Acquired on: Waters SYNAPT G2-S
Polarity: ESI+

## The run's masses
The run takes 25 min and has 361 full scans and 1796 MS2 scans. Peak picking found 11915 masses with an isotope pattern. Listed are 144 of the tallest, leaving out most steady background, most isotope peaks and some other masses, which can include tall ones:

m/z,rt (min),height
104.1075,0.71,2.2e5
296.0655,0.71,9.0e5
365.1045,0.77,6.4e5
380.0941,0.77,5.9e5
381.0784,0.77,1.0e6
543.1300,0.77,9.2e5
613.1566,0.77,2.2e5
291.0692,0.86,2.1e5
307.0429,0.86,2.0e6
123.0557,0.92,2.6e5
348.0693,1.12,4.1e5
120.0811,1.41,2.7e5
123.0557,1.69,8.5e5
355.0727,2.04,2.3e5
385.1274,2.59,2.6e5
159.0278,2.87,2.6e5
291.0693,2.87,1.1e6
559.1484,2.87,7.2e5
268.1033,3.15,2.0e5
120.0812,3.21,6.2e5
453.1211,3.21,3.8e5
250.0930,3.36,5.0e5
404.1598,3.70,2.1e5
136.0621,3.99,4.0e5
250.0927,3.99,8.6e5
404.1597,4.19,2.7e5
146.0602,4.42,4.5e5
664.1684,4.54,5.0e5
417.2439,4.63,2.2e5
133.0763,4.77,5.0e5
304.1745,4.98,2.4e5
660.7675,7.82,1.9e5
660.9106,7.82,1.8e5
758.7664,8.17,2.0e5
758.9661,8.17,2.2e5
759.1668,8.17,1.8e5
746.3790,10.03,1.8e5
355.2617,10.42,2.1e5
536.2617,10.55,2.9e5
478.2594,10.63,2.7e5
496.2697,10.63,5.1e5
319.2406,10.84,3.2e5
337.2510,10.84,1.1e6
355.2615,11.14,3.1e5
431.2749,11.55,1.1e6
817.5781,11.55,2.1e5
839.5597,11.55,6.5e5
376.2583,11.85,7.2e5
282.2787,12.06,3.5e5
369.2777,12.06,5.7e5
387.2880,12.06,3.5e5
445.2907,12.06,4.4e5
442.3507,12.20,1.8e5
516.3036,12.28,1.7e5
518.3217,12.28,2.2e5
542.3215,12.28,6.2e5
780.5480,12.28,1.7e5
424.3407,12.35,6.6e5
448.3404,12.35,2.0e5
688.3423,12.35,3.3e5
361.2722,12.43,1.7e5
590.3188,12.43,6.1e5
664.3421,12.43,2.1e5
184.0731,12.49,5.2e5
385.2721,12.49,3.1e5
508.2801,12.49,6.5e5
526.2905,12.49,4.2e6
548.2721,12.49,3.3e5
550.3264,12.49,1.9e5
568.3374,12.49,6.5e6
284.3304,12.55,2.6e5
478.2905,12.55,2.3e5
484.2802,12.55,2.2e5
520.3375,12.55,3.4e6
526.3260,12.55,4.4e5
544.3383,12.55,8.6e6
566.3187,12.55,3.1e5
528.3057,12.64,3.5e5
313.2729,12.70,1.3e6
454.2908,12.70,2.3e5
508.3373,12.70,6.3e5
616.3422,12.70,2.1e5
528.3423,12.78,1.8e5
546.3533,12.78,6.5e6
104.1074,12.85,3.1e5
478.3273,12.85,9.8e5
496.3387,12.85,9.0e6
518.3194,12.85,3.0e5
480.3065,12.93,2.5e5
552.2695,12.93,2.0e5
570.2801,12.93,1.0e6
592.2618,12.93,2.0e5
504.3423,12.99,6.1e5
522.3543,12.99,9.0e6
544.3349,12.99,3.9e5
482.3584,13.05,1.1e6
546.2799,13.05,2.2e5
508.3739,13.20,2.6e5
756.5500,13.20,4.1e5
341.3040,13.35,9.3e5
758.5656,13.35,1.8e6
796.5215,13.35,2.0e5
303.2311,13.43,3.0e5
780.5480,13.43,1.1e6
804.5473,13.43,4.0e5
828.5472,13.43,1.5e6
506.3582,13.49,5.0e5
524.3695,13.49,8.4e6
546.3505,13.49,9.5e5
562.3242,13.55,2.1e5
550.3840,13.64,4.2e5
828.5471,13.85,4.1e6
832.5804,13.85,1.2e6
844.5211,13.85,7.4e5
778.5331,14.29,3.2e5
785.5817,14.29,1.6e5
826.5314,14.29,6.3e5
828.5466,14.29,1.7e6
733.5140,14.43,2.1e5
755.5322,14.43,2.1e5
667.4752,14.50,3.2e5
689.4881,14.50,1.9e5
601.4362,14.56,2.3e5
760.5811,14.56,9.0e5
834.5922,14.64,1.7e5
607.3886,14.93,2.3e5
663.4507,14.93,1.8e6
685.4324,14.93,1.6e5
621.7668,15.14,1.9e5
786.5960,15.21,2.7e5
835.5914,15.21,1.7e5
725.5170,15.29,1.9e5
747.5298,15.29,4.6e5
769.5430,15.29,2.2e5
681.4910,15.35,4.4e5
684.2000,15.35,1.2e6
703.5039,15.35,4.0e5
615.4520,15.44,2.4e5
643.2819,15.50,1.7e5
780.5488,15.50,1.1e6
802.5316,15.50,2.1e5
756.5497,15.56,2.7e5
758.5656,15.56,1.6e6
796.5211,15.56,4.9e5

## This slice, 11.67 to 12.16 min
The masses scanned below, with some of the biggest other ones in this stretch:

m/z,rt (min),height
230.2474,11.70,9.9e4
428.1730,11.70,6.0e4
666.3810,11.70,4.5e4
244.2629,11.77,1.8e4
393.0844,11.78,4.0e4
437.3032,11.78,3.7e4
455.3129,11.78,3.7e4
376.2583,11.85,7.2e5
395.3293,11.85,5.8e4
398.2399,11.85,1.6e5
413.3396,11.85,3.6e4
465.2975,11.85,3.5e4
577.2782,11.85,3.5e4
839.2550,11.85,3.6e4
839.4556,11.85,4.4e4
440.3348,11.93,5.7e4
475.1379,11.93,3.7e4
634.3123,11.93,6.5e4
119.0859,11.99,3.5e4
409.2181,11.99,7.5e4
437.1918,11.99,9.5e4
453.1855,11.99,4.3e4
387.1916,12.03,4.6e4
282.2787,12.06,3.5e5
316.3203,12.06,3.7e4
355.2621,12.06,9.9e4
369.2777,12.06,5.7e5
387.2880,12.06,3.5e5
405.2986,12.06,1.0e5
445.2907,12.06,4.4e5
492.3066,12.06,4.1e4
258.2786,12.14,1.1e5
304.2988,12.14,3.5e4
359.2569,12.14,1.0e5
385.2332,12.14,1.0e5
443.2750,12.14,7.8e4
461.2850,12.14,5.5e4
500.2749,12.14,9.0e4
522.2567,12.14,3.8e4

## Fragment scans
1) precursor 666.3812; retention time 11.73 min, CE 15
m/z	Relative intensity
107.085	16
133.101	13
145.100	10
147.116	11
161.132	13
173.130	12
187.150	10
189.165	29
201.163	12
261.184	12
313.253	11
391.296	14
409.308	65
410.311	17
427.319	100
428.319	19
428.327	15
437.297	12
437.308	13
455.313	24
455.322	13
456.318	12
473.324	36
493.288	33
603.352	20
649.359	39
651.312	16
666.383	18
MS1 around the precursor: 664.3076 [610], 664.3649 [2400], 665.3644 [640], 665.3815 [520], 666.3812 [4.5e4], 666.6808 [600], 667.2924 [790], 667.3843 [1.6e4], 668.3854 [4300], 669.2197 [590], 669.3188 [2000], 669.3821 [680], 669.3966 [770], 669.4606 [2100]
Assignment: Ion formula probably C35H56NO11+.

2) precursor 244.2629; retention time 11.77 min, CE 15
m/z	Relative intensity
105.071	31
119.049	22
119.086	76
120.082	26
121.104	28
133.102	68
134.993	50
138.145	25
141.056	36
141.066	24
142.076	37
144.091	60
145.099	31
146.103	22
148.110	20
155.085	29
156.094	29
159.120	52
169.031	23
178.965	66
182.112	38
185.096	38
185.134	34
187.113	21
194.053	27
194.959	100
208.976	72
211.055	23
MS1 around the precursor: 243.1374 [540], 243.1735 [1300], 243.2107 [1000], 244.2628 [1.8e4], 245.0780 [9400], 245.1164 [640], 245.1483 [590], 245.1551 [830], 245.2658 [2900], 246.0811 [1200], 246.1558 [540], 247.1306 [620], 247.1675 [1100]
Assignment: Ion formula probably C15H34NO+. This scan alone may not settle the call. Some main peaks are unassigned, so the spectrum may be mixed.

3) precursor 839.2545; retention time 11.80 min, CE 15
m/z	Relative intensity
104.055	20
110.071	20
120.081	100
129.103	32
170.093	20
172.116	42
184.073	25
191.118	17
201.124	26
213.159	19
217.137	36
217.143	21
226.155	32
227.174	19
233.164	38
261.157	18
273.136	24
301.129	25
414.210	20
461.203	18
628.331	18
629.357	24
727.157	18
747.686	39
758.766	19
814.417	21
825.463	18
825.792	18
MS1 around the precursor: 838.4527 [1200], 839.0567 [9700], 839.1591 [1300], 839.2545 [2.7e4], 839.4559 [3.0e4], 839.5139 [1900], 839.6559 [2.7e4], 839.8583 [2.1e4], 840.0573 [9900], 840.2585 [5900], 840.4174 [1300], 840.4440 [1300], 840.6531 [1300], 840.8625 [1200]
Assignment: Low-mass fragments fit 129.103 C6H13N2O+, 120.081 C8H10N+. The spectrum may be mixed.

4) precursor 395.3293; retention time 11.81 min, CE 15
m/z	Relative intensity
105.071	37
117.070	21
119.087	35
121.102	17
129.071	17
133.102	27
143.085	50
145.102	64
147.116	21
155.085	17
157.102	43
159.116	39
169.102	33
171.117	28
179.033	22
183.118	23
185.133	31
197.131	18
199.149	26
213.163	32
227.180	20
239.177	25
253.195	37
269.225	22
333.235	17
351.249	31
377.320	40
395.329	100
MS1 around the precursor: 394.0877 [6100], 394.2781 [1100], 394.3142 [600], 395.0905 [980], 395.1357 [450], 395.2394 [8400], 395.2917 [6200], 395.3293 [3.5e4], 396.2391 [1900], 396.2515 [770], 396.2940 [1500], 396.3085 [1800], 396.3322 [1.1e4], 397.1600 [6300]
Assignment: Formula candidates: C28H43O+, score 0.91. Mass differences fit H2O to 377.320. Low-mass fragments fit 171.117 C13H15+, 169.102 C13H13+, 157.102 C12H13+, 145.102 C11H13+, 143.085 C11H11+.

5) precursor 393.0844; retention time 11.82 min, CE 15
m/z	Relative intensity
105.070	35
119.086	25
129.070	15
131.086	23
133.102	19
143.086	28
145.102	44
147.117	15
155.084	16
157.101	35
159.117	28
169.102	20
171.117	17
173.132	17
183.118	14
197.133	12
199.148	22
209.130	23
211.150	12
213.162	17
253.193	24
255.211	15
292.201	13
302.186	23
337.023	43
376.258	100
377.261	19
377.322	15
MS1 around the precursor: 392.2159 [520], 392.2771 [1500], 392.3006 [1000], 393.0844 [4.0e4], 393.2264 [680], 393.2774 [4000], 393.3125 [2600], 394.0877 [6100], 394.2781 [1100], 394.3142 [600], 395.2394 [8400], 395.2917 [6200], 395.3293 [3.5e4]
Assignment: Low-mass fragments fit 159.117 C12H15+, 157.101 C12H13+, 145.102 C11H13+, 143.086 C11H11+, 105.070 C8H9+.

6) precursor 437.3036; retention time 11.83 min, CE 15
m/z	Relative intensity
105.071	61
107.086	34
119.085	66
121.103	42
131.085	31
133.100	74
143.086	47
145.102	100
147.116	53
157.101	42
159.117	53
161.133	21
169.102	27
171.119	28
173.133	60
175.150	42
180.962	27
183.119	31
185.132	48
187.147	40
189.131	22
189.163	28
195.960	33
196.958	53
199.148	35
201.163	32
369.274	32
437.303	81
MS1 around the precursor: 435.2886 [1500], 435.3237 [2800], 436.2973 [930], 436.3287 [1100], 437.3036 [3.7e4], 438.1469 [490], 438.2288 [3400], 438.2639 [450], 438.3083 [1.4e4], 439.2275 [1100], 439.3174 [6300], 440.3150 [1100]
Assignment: Low-mass fragments fit 173.133 C13H17+, 159.117 C12H15+, 145.102 C11H13+, 143.086 C11H11+, 105.071 C8H9+.

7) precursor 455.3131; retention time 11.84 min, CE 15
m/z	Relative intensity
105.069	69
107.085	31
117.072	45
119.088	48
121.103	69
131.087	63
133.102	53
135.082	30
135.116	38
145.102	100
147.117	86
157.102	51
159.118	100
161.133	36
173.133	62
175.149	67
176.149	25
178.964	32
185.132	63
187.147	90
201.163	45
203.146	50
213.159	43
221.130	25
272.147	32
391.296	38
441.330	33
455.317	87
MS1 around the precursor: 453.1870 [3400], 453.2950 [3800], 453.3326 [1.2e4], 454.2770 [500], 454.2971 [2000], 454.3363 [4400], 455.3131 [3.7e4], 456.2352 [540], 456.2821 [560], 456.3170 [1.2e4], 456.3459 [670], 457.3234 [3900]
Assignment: Low-mass fragments fit 173.133 C13H17+, 159.118 C12H15+, 147.117 C11H15+, 145.102 C11H13+, 133.102 C10H13+.

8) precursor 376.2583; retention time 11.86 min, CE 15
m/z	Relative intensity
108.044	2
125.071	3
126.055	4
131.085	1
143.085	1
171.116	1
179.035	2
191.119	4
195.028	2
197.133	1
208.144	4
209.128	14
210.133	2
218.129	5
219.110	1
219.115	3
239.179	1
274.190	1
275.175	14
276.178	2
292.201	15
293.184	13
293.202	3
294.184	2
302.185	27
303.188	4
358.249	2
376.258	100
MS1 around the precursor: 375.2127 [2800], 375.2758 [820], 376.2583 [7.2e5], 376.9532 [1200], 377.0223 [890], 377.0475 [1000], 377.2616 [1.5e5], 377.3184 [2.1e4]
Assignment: Ion formula probably C21H34N3O3+. This spectrum alone may not be enough to confirm it.

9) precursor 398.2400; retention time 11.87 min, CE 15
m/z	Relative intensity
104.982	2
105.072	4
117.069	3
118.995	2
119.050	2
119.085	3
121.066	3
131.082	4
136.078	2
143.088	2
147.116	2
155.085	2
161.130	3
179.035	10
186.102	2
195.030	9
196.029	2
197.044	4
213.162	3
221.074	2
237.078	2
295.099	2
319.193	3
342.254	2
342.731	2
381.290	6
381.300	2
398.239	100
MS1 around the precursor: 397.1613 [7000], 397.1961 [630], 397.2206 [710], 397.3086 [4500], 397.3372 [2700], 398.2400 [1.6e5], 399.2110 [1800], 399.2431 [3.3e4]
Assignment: Low-mass fragments fit 119.085 C9H11+.

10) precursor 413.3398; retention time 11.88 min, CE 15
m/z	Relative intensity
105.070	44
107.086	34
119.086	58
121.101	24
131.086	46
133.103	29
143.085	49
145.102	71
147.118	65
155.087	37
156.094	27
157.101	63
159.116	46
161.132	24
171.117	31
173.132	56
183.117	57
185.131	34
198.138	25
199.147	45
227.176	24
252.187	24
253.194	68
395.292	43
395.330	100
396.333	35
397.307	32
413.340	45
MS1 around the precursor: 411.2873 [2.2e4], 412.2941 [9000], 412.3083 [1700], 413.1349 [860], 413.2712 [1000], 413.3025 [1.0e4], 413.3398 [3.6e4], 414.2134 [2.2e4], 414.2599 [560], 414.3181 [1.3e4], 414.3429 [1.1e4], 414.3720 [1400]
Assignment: Ion formula probably C28H45O2+. This scan alone may not settle the call.

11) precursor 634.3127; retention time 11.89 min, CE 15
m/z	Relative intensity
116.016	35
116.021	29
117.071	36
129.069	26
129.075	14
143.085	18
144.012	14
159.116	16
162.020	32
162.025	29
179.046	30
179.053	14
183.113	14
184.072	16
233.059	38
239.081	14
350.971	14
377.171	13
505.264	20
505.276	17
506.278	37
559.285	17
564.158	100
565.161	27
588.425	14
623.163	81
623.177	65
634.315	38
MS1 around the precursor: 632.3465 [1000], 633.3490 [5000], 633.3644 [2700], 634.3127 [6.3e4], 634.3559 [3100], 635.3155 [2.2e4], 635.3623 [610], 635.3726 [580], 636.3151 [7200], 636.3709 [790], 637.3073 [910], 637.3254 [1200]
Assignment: Mass differences fit C2H5NO2 to 559.285, C5H7NO3 to 505.276. Low-mass fragments fit 159.116 C12H15+, 143.085 C11H11+, 117.071 C9H9+.

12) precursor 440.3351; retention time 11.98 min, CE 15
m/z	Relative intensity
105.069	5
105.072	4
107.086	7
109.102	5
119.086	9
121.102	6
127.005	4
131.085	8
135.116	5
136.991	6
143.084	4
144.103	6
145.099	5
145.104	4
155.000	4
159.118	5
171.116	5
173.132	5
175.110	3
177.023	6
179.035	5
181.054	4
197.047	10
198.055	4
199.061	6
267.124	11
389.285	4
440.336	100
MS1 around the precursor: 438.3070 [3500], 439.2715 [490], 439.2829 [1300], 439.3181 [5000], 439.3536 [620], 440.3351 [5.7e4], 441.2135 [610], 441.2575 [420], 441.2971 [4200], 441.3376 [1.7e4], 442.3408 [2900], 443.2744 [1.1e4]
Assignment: Ion formula probably C25H46NO5+. This scan alone may not settle the call.

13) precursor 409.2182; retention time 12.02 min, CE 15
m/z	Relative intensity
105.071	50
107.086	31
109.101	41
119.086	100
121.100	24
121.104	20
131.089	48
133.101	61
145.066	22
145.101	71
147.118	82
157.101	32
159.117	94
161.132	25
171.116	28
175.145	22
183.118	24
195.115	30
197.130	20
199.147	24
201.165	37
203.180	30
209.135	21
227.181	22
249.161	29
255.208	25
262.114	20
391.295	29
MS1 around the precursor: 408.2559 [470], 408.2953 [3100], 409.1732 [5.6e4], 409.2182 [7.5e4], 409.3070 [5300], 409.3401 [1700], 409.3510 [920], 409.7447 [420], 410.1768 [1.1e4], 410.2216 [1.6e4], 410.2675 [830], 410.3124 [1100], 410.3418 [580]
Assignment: Ion formula probably C20H34NaO7+. This scan alone may not settle the call. Confidence 0.71.

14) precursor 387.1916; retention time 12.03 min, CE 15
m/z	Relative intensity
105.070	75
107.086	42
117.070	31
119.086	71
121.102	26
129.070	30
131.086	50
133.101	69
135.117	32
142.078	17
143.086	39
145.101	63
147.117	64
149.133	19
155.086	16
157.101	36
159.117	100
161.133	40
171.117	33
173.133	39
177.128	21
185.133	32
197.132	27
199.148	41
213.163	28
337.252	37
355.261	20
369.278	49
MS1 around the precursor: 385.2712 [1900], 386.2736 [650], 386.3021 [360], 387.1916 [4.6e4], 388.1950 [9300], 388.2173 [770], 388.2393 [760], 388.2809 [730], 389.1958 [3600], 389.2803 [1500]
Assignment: Formula candidates: C19H32O6P+, score 0.37. Low-mass fragments fit 159.117 C12H15+, 147.117 C11H15+, 133.101 C10H13+, 119.086 C9H11+, 105.070 C8H9+.

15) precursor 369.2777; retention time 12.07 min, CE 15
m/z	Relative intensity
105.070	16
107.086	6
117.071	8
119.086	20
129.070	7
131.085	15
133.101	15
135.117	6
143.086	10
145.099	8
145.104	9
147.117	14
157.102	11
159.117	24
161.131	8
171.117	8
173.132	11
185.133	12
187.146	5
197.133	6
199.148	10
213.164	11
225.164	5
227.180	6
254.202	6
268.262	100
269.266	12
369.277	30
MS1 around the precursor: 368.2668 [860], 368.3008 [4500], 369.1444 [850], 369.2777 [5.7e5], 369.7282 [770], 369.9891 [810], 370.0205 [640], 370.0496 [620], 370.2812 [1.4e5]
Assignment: Ion formula probably C25H37O2+. This scan alone may not settle the call. Confidence 0.83.
Candidates for C25H36O2 [M+H]+, with the chance of each:
Variecolin, C=C(C)C1CCC2(C)CCC3(C)CC4C(C)CC(=O)C4C(C=O)=CCC3C12 (0.19)
none of these (0.81)

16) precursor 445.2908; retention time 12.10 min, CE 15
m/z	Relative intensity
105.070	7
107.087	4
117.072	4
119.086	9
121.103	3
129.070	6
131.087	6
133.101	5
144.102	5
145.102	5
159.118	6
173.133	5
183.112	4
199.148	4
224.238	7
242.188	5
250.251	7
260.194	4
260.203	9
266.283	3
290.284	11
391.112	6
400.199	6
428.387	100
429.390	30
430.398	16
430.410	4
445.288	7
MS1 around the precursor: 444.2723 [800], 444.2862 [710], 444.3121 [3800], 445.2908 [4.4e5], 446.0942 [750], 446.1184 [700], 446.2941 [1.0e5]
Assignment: Low-mass fragments fit 129.070 C10H9+, 119.086 C9H11+, 105.070 C8H9+.

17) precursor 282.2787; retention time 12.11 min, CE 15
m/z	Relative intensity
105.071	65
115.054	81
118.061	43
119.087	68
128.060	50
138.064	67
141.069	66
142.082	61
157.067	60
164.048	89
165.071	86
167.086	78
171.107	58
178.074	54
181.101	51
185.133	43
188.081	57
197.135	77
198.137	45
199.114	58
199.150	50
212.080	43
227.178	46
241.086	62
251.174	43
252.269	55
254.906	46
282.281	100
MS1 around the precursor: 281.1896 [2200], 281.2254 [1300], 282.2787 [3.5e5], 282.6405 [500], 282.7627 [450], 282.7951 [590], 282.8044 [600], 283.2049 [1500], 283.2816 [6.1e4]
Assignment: Composition C18H36NO+; not identified further. This scan alone may not settle the call. Some main peaks are unassigned, so the spectrum may be mixed.

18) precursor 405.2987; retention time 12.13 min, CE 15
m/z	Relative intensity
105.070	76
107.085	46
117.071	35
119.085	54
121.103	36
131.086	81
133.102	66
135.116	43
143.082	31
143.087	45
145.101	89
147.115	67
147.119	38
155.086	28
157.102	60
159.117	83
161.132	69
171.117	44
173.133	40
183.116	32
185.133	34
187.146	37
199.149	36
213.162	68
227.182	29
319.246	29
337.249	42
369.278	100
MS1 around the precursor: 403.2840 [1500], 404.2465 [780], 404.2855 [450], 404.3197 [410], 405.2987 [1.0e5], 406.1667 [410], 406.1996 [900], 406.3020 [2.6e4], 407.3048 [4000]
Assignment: Composition C25H41O4+; not identified further. Confidence 1.00. Class: Steroids and steroid derivatives.

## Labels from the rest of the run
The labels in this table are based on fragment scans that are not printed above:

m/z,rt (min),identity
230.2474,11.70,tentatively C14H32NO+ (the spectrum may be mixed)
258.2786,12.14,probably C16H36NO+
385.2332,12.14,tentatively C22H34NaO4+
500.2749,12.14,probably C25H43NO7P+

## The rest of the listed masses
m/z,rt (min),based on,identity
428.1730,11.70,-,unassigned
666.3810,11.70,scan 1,tentatively C35H56NO11+
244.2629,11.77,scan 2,tentatively C15H34NO+ (the spectrum may be mixed)
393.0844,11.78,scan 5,unassigned
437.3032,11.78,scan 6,unassigned
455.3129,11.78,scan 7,unassigned
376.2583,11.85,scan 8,tentatively C21H34N3O3+
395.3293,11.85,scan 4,unassigned
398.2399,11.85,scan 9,unassigned
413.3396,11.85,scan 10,tentatively C28H45O2+
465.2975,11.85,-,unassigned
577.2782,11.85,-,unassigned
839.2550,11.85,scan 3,unassigned
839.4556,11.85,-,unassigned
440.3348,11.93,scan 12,tentatively C25H46NO5+
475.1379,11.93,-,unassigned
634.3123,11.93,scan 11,unassigned
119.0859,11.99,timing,probably an in-source fragment of the molecule that gives 440.3348 (tentatively C25H46NO5+)
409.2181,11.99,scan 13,tentatively C20H34NaO7+
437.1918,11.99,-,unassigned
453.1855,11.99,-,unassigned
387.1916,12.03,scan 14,unassigned
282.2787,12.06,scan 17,probably C18H36NO+ (the spectrum may be mixed)
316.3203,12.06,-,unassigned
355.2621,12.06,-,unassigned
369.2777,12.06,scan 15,tentatively C25H37O2+
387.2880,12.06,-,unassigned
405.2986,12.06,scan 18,C25H41O4+
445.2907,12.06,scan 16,unassigned
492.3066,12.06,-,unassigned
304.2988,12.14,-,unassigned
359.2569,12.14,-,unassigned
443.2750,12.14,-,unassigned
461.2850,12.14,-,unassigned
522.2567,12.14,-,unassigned